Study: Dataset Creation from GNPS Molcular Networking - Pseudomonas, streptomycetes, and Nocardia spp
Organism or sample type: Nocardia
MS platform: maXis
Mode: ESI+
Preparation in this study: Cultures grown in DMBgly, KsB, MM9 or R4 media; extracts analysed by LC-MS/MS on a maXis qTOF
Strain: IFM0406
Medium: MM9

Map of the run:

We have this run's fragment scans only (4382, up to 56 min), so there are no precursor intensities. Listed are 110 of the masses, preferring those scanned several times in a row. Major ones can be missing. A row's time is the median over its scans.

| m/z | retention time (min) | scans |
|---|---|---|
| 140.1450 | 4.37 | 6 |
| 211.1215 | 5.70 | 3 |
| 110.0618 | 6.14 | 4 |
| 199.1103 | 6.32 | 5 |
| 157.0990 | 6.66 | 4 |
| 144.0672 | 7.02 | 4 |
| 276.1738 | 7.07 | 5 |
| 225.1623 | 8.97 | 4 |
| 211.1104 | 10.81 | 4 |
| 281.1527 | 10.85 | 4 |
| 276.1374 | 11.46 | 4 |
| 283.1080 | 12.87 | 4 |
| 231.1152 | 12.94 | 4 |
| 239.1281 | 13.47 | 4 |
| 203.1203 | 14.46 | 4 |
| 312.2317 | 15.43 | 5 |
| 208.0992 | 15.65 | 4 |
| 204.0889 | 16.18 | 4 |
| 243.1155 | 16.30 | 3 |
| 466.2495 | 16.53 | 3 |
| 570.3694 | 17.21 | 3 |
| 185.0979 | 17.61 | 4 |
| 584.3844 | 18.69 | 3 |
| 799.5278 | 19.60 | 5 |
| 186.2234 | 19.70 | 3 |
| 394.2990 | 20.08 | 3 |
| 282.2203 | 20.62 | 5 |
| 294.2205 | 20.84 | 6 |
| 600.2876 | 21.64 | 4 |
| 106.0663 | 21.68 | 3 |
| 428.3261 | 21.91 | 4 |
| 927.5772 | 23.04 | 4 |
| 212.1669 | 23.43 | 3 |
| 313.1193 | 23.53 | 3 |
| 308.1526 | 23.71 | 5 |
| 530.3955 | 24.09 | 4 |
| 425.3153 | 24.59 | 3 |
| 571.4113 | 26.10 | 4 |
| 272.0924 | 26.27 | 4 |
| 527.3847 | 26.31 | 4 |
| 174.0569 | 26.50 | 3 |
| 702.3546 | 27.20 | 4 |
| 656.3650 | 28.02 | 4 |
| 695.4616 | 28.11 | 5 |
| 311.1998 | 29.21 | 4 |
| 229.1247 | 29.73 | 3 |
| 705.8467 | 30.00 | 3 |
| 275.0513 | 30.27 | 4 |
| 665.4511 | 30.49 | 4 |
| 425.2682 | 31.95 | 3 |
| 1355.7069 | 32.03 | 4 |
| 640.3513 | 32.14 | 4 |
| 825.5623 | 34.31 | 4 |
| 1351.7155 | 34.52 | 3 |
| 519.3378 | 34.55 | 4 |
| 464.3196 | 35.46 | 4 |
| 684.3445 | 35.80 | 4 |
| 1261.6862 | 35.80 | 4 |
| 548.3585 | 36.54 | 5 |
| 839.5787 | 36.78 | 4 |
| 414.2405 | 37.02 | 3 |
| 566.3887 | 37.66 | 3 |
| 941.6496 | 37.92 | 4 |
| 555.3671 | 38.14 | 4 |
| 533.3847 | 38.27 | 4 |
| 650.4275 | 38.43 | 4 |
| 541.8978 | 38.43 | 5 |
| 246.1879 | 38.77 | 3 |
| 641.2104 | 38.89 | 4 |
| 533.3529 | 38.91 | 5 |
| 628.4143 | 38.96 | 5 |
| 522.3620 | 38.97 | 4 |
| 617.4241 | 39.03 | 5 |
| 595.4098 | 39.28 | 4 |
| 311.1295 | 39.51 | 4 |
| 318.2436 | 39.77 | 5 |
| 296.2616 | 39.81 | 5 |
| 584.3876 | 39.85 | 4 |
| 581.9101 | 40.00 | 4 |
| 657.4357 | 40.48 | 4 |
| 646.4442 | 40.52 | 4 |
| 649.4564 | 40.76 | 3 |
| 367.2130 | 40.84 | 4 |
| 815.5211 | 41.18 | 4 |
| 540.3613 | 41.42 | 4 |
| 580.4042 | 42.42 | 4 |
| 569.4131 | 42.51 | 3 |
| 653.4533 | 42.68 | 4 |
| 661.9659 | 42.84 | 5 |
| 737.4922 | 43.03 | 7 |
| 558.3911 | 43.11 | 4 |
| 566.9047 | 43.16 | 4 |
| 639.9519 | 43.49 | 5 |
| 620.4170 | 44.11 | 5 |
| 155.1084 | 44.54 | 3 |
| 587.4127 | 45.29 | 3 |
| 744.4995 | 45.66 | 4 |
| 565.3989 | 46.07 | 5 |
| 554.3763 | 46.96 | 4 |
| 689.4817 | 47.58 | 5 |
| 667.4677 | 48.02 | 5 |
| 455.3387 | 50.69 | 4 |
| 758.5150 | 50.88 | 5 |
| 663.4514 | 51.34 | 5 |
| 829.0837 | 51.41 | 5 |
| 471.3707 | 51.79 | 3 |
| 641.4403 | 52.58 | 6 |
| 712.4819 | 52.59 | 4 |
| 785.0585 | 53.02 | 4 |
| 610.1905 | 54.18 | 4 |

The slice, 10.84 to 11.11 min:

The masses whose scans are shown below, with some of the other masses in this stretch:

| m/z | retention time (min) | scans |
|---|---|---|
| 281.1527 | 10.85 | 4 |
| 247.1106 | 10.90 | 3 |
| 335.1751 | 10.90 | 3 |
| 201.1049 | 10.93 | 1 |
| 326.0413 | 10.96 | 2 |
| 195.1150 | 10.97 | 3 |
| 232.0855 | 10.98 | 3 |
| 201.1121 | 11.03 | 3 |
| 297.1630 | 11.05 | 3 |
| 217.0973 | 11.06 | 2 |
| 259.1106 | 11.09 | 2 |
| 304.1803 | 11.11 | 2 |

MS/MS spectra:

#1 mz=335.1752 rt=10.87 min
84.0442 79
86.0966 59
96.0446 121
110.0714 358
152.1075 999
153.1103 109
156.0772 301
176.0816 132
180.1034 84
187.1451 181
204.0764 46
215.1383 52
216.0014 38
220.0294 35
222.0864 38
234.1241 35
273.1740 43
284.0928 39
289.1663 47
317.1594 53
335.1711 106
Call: Composition C16H23N4O4+; not identified further. Class: Carboxylic acids and derivatives.
Peak assignments:
m/z 84.0442 C4H6NO+
m/z 86.0966 C5H12N+
m/z 96.0446 C5H6NO+
m/z 110.0714 C5H8N3+
m/z 152.1075 C9H14NO+ loss of C7H9N3O3
m/z 156.0772 C6H10N3O2+ loss of C10H13NO2
m/z 176.0816 C9H10N3O+ loss of C7H13NO3
m/z 187.1451 C9H19N2O2+ loss of C7H4N2O2
m/z 204.0764 C10H10N3O2+ loss of C6H13NO2
m/z 215.1383 C10H19N2O3+ loss of C6H4N2O
m/z 289.1663 C15H21N4O2+ loss of CH2O2
m/z 317.1594 C16H21N4O3+ loss of H2O
m/z 335.1711 C16H23N4O4+ precursor

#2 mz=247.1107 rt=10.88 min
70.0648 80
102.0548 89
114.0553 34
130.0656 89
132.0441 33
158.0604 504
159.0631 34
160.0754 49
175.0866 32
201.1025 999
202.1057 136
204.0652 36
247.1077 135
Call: C13H15N2O3+; most likely C13H14N2O3 as [M+H]+. No structure assigned. Class: Carboxylic acids and derivatives.
Peak assignments:
m/z 70.0648 C4H8N+ loss of C9H7NO3
m/z 102.0548 C4H8NO2+ loss of C9H7NO
m/z 130.0656 C9H8N+ loss of C4H7NO3
m/z 158.0604 C10H8NO+ loss of C3H7NO2
m/z 160.0754 C10H10NO+ loss of C3H5NO2
m/z 201.1025 C12H13N2O+ loss of CH2O2
m/z 247.1077 C13H15N2O3+ precursor

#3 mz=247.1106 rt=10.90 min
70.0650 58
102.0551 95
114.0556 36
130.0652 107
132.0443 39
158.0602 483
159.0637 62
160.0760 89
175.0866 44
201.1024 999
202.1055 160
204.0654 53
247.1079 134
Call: C13H15N2O3+; most likely C13H14N2O3 as [M+H]+. No structure assigned. Class: Carboxylic acids and derivatives.
Peak assignments:
m/z 70.0650 C4H8N+ loss of C9H7NO3
m/z 102.0551 C4H8NO2+ loss of C9H7NO
m/z 130.0652 C9H8N+ loss of C4H7NO3
m/z 158.0602 C10H8NO+ loss of C3H7NO2
m/z 160.0760 C10H10NO+ loss of C3H5NO2
m/z 175.0866 C10H11N2O+ loss of C3H4O2
m/z 201.1024 C12H13N2O+ loss of CH2O2
m/z 204.0654 C11H10NO3+ loss of C2H5N
m/z 247.1079 C13H15N2O3+ precursor
Ranked candidates for C13H14N2O3 [M+H]+:
CC1NC(C(=O)O)CC12C(=O)Nc1ccccc12 (in silico) (0.10)
CC1NC(C)C2(OC1=O)C(=O)Nc1ccccc12 (in silico) (0.03)
something else (0.87)

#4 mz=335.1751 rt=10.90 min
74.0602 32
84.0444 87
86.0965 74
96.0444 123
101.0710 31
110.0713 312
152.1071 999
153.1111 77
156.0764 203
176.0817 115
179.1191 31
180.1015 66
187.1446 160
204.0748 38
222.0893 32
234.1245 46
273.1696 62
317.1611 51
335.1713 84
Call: Composition C16H23N4O4+; not identified further. Class: Carboxylic acids and derivatives.
Peak assignments:
m/z 84.0444 C4H6NO+
m/z 86.0965 C5H12N+
m/z 96.0444 C5H6NO+
m/z 110.0713 C5H8N3+
m/z 152.1071 C9H14NO+ loss of C7H9N3O3
m/z 156.0764 C6H10N3O2+ loss of C10H13NO2
m/z 176.0817 C9H10N3O+ loss of C7H13NO3
m/z 180.1015 C10H14NO2+ loss of C6H9N3O2
m/z 187.1446 C9H19N2O2+ loss of C7H4N2O2
m/z 234.1245 C12H16N3O2+ loss of C4H7NO2
m/z 273.1696 C15H21N4O+ loss of CH2O3
m/z 317.1611 C16H21N4O3+ loss of H2O
m/z 335.1713 C16H23N4O4+ precursor

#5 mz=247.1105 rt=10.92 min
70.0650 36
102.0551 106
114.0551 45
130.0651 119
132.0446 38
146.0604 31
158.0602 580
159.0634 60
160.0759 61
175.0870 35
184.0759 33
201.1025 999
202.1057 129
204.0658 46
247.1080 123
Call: C13H15N2O3+; most likely C13H14N2O3 as [M+H]+. No structure assigned. Class: Carboxylic acids and derivatives.
Peak assignments:
m/z 102.0551 C4H8NO2+ loss of C9H7NO
m/z 114.0551 C5H8NO2+ loss of C8H7NO
m/z 130.0651 C9H8N+ loss of C4H7NO3
m/z 158.0602 C10H8NO+ loss of C3H7NO2
m/z 160.0759 C10H10NO+ loss of C3H5NO2
m/z 201.1025 C12H13N2O+ loss of CH2O2
m/z 204.0658 C11H10NO3+ loss of C2H5N
m/z 247.1080 C13H15N2O3+ precursor
Ranked candidates for C13H14N2O3 [M+H]+:
CC1NC(C(=O)O)CC12C(=O)Nc1ccccc12 (in silico) (0.10)
CC1NC(C)C2(OC1=O)C(=O)Nc1ccccc12 (in silico) (0.03)
something else (0.87)

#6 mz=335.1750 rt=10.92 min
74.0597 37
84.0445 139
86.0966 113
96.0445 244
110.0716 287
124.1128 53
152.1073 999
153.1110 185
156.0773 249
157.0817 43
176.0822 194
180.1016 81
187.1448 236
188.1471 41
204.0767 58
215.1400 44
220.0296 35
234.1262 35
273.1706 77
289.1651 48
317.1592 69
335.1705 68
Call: Composition C16H23N4O4+; not identified further. Class: Carboxylic acids and derivatives.
Peak assignments:
m/z 84.0445 C4H6NO+
m/z 86.0966 C5H12N+
m/z 96.0445 C5H6NO+
m/z 110.0716 C5H8N3+
m/z 124.1128 C8H14N+
m/z 152.1073 C9H14NO+ loss of C7H9N3O3
m/z 156.0773 C6H10N3O2+ loss of C10H13NO2
m/z 176.0822 C9H10N3O+ loss of C7H13NO3
m/z 180.1016 C10H14NO2+ loss of C6H9N3O2
m/z 187.1448 C9H19N2O2+ loss of C7H4N2O2
m/z 204.0767 C10H10N3O2+ loss of C6H13NO2
m/z 215.1400 C10H19N2O3+ loss of C6H4N2O
m/z 273.1706 C15H21N4O+ loss of CH2O3
m/z 289.1651 C15H21N4O2+ loss of CH2O2
m/z 317.1592 C16H21N4O3+ loss of H2O
m/z 335.1705 C16H23N4O4+ precursor

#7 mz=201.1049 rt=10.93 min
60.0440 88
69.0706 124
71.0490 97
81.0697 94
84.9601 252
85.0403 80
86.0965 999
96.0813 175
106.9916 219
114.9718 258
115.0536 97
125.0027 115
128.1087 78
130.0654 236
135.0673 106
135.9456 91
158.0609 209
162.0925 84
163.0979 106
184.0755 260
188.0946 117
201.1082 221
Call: Best ion formula, uncertain: C12H13N2O+. A better scan would help confirm this.

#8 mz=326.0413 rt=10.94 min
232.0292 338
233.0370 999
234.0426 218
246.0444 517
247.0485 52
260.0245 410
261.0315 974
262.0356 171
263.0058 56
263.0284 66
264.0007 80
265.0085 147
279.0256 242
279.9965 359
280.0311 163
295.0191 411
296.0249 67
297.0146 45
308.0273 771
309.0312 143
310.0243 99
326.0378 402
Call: [M+H]+ of C11H11N5O3S2, probably Urothion, CSc1c(C(O)CO)sc2nc3nc(N)[nH]c(=O)c3nc12. Class: Pteridines and derivatives.
Peak assignments:
m/z 232.0292 C9H6N5OS+ loss of C2H6O2S
m/z 246.0444 C10H8N5OS+ loss of CH4O2S
m/z 260.0245 C10H6N5O2S+
m/z 261.0315 C10H7N5O2S+•
m/z 263.0058 C10H7N4OS2+ loss of CH5NO2
m/z 264.0007 C9H6N5OS2+ (piece *c1sc2nc3nc(N)[nH]c(=O)c3nc2c1SC)
m/z 279.0256 C10H9N5OS2+•
m/z 279.9965 C9H6N5O2S2+ loss of C2H6O
m/z 280.0311 C10H10N5OS2+ loss of CH2O2
m/z 295.0191 C10H9N5O2S2+•
m/z 308.0273 C11H10N5O2S2+ loss of H2O
m/z 326.0378 C11H12N5O3S2+ precursor
Ranked candidates for C11H11N5O3S2 [M+H]+:
Urothion, CSc1c(C(O)CO)sc2nc3nc(N)[nH]c(=O)c3nc12 (0.76)
something else (0.24)

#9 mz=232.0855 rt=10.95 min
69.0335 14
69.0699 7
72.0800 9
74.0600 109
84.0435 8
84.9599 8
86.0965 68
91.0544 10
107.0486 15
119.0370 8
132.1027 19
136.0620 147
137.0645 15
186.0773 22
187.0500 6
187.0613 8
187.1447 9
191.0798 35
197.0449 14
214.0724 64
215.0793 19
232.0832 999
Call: C10H10N5O2+; most likely C10H9N5O2 as [M+H]+. No structure assigned. Class: Imidazopyrimidines.
Peak assignments:
m/z 69.0335 C4H5O+ loss of C6H5N5O
m/z 84.0435 C4H6NO+ loss of C6H4N4O
m/z 91.0544 C7H7+ loss of C3H3N5O2
m/z 107.0486 C7H7O+ loss of C3H3N5O
m/z 136.0620 C5H6N5+ loss of C5H4O2
m/z 186.0773 C9H8N5+ loss of CH2O2
m/z 187.0613 C9H7N4O+ loss of CH3NO
m/z 191.0798 C8H9N5O+•
m/z 214.0724 C10H8N5O+ loss of H2O
m/z 215.0793 C10H9N5O+•
m/z 232.0832 C10H10N5O2+ precursor
Ranked candidates for C10H9N5O2 [M+H]+:
[5-(6-aminopurin-9-yl)furan-2-yl]methanol, Nc1ncnc2c1ncn2-c1ccc(CO)o1 (0.18)
something else (0.82)

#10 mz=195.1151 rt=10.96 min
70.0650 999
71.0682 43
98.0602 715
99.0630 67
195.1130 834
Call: Composition C10H15N2O2+; not identified further.
Peak assignments:
m/z 70.0650 C4H8N+ loss of C6H7NO2
m/z 98.0602 C5H8NO+ loss of C5H7NO
m/z 195.1130 C10H15N2O2+ precursor

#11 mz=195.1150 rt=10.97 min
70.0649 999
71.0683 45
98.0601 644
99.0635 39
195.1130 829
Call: Composition C10H15N2O2+; not identified further.
Peak assignments:
m/z 70.0649 C4H8N+ loss of C6H7NO2
m/z 98.0601 C5H8NO+ loss of C5H7NO
m/z 195.1130 C10H15N2O2+ precursor

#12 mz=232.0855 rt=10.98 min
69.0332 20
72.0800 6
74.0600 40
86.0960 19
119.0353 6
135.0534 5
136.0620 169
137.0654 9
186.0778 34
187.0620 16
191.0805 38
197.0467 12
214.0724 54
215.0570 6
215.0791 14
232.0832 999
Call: C10H10N5O2+; most likely C10H9N5O2 as [M+H]+. No structure assigned. Class: Imidazopyrimidines.
Peak assignments:
m/z 69.0332 C4H5O+ loss of C6H5N5O
m/z 136.0620 C5H6N5+ loss of C5H4O2
m/z 186.0778 C9H8N5+ loss of CH2O2
m/z 187.0620 C9H7N4O+ loss of CH3NO
m/z 191.0805 C8H9N5O+•
m/z 214.0724 C10H8N5O+ loss of H2O
m/z 232.0832 C10H10N5O2+ precursor
Ranked candidates for C10H9N5O2 [M+H]+:
[5-(6-aminopurin-9-yl)furan-2-yl]methanol, Nc1ncnc2c1ncn2-c1ccc(CO)o1 (0.18)
something else (0.82)

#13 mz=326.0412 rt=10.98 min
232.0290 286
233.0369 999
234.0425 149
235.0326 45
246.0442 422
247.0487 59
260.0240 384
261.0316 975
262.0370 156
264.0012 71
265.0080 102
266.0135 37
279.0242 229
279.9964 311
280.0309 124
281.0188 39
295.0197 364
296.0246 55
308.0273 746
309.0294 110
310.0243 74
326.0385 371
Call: [M+H]+ of C11H11N5O3S2, probably Urothion, CSc1c(C(O)CO)sc2nc3nc(N)[nH]c(=O)c3nc12. Class: Pteridines and derivatives.
Peak assignments:
m/z 232.0290 C9H6N5OS+ loss of C2H6O2S
m/z 246.0442 C10H8N5OS+ loss of CH4O2S
m/z 260.0240 C10H6N5O2S+
m/z 261.0316 C10H7N5O2S+•
m/z 264.0012 C9H6N5OS2+ (piece *c1sc2nc3nc(N)[nH]c(=O)c3nc2c1SC)
m/z 265.0080 C9H7N5OS2+•
m/z 279.0242 C10H9N5OS2+•
m/z 279.9964 C9H6N5O2S2+ loss of C2H6O
m/z 280.0309 C10H10N5OS2+ loss of CH2O2
m/z 295.0197 C10H9N5O2S2+•
m/z 308.0273 C11H10N5O2S2+ loss of H2O
m/z 326.0385 C11H12N5O3S2+ precursor
Ranked candidates for C11H11N5O3S2 [M+H]+:
Urothion, CSc1c(C(O)CO)sc2nc3nc(N)[nH]c(=O)c3nc12 (0.75)
something else (0.25)

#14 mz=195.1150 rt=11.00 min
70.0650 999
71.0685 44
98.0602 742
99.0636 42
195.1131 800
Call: Composition C10H15N2O2+; not identified further.
Peak assignments:
m/z 70.0650 C4H8N+ loss of C6H7NO2
m/z 98.0602 C5H8NO+ loss of C5H7NO
m/z 195.1131 C10H15N2O2+ precursor

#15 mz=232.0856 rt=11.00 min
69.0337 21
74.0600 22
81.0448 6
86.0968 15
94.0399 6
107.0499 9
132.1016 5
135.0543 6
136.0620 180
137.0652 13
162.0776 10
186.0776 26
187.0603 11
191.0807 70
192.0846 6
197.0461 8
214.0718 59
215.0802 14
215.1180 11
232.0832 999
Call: C10H10N5O2+; most likely C10H9N5O2 as [M+H]+. No structure assigned. Class: Imidazopyrimidines.
Peak assignments:
m/z 69.0337 C4H5O+ loss of C6H5N5O
m/z 107.0499 C7H7O+ loss of C3H3N5O
m/z 136.0620 C5H6N5+ loss of C5H4O2
m/z 162.0776 C7H8N5+ loss of C3H2O2
m/z 186.0776 C9H8N5+ loss of CH2O2
m/z 187.0603 C9H7N4O+ loss of CH3NO
m/z 191.0807 C8H9N5O+•
m/z 214.0718 C10H8N5O+ loss of H2O
m/z 232.0832 C10H10N5O2+ precursor
Ranked candidates for C10H9N5O2 [M+H]+:
[5-(6-aminopurin-9-yl)furan-2-yl]methanol, Nc1ncnc2c1ncn2-c1ccc(CO)o1 (0.18)
something else (0.82)

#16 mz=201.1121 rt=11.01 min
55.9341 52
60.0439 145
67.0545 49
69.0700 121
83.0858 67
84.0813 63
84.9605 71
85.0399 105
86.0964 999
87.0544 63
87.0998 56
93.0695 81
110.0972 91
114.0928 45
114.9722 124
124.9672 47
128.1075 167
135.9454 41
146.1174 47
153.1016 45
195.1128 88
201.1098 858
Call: Low-mass fragments fit 110.0972 C7H12N+, 93.0695 C7H9+, 84.0813 C5H10N+, 83.0858 C6H11+, 69.0700 C5H9+. No confident formula. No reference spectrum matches.

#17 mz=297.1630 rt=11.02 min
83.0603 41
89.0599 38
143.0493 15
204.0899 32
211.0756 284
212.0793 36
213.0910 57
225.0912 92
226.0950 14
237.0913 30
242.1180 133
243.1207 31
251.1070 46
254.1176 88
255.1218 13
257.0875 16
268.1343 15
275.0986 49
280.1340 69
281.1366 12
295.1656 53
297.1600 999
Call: C18H21N2O2+; most likely C18H20N2O2 as [M+H]+. No structure assigned.
Peak assignments:
m/z 83.0603 C4H7N2+
m/z 143.0493 C10H7O+ loss of C8H14N2O
m/z 204.0899 C11H12N2O2+•
m/z 211.0756 C14H11O2+ loss of C4H10N2
m/z 213.0910 C14H13O2+ loss of C4H8N2
m/z 225.0912 C15H13O2+ loss of C3H8N2
m/z 237.0913 C16H13O2+ loss of C2H8N2
m/z 242.1180 C15H16NO2+ loss of C3H5N
m/z 251.1070 C17H15O2+ loss of CH6N2
m/z 254.1176 C16H16NO2+ loss of C2H5N
m/z 268.1343 C17H18NO2+ loss of CH3N
m/z 280.1340 C18H18NO2+ loss of NH3
m/z 297.1600 C18H21N2O2+ precursor
Ranked candidates for C18H20N2O2 [M+H]+:
Piperazinomycin, Oc1ccc2cc1Oc1ccc(cc1)CC1CNC(CN1)C2 (0.10)
Oc1cccc2c1Oc1ccc(cc1)CC1CNC(CN1)C2 (0.08)
Oc1ccc2cc1Oc1cccc(c1)CC1CNC(CN1)C2 (0.03)
something else (0.79)

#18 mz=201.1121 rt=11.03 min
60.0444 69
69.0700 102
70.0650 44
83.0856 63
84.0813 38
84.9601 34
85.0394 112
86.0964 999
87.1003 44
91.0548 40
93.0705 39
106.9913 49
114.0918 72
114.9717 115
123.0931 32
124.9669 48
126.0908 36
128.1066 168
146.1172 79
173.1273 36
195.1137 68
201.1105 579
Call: Low-mass fragments fit 83.0856 C6H11+, 69.0700 C5H9+. No confident formula. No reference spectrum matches.

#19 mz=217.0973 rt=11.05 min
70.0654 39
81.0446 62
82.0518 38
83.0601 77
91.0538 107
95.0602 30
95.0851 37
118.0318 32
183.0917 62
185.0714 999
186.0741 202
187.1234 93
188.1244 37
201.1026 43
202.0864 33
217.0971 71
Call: C12H13N2O2+; most likely C12H12N2O2 as [M+H]+. No structure assigned.
Peak assignments:
m/z 81.0446 C4H5N2+ loss of C8H8O2
m/z 83.0601 C4H7N2+ loss of C8H6O2
m/z 91.0538 C7H7+ loss of C5H6N2O2
m/z 185.0714 C11H9N2O+ loss of CH4O
m/z 217.0971 C12H13N2O2+ precursor

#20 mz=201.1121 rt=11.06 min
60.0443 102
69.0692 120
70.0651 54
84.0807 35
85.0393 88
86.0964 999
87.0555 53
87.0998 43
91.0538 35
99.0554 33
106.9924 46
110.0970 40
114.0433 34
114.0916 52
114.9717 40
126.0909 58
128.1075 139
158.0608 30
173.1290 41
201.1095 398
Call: Precursor loses C5H8O4 to 69.0692. Low-mass fragments fit 128.1075 C7H14NO+, 70.0651 C4H8N+, 69.0692 C5H9+. No confident formula. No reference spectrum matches.

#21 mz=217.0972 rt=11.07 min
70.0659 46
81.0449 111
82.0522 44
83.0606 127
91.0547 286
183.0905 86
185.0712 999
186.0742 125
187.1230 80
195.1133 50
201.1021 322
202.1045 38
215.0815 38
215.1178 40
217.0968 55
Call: C12H13N2O2+; most likely C12H12N2O2 as [M+H]+. No structure assigned.
Peak assignments:
m/z 70.0659 C4H8N+ loss of C8H5NO2
m/z 81.0449 C4H5N2+ loss of C8H8O2
m/z 83.0606 C4H7N2+ loss of C8H6O2
m/z 91.0547 C7H7+ loss of C5H6N2O2
m/z 185.0712 C11H9N2O+ loss of CH4O
m/z 217.0968 C12H13N2O2+ precursor

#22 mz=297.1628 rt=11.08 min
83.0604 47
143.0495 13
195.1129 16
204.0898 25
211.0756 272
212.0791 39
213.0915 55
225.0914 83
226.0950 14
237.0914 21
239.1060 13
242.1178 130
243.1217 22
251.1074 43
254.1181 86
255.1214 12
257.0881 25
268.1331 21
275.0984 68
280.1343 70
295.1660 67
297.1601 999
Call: C18H21N2O2+; most likely C18H20N2O2 as [M+H]+. No structure assigned.
Peak assignments:
m/z 83.0604 C4H7N2+
m/z 143.0495 C10H7O+ loss of C8H14N2O
m/z 195.1129 C10H15N2O2+ loss of C8H6
m/z 211.0756 C14H11O2+ loss of C4H10N2
m/z 213.0915 C14H13O2+ loss of C4H8N2
m/z 225.0914 C15H13O2+ loss of C3H8N2
m/z 237.0914 C16H13O2+ loss of C2H8N2
m/z 239.1060 C16H15O2+ loss of C2H6N2
m/z 242.1178 C15H16NO2+ loss of C3H5N
m/z 251.1074 C17H15O2+ loss of CH6N2
m/z 254.1181 C16H16NO2+ loss of C2H5N
m/z 268.1331 C17H18NO2+ loss of CH3N
m/z 280.1343 C18H18NO2+ loss of NH3
m/z 297.1601 C18H21N2O2+ precursor
Ranked candidates for C18H20N2O2 [M+H]+:
Piperazinomycin, Oc1ccc2cc1Oc1ccc(cc1)CC1CNC(CN1)C2 (0.10)
Oc1cccc2c1Oc1ccc(cc1)CC1CNC(CN1)C2 (0.08)
Oc1ccc2cc1Oc1cccc(c1)CC1CNC(CN1)C2 (0.03)
something else (0.79)

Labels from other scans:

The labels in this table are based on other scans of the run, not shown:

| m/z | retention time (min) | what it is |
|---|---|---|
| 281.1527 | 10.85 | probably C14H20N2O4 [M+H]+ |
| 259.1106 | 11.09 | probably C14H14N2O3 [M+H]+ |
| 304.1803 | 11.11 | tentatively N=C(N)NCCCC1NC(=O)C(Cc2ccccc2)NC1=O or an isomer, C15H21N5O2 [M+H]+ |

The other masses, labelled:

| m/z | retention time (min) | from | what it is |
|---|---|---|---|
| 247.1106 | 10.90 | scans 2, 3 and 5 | probably C13H14N2O3 [M+H]+ |
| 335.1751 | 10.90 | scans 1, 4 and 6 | C16H23N4O4+ |
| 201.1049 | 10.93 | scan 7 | tentatively C12H13N2O+ |
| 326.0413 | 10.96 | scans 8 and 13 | likely Urothion, C11H11N5O3S2 [M+H]+ |
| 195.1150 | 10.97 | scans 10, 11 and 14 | C10H15N2O2+ |
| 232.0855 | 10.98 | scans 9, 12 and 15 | probably C10H9N5O2 [M+H]+ |
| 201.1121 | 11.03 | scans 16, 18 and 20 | unknown |
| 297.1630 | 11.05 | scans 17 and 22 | probably C18H20N2O2 [M+H]+ |
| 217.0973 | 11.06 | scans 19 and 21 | probably C12H12N2O2 [M+H]+ |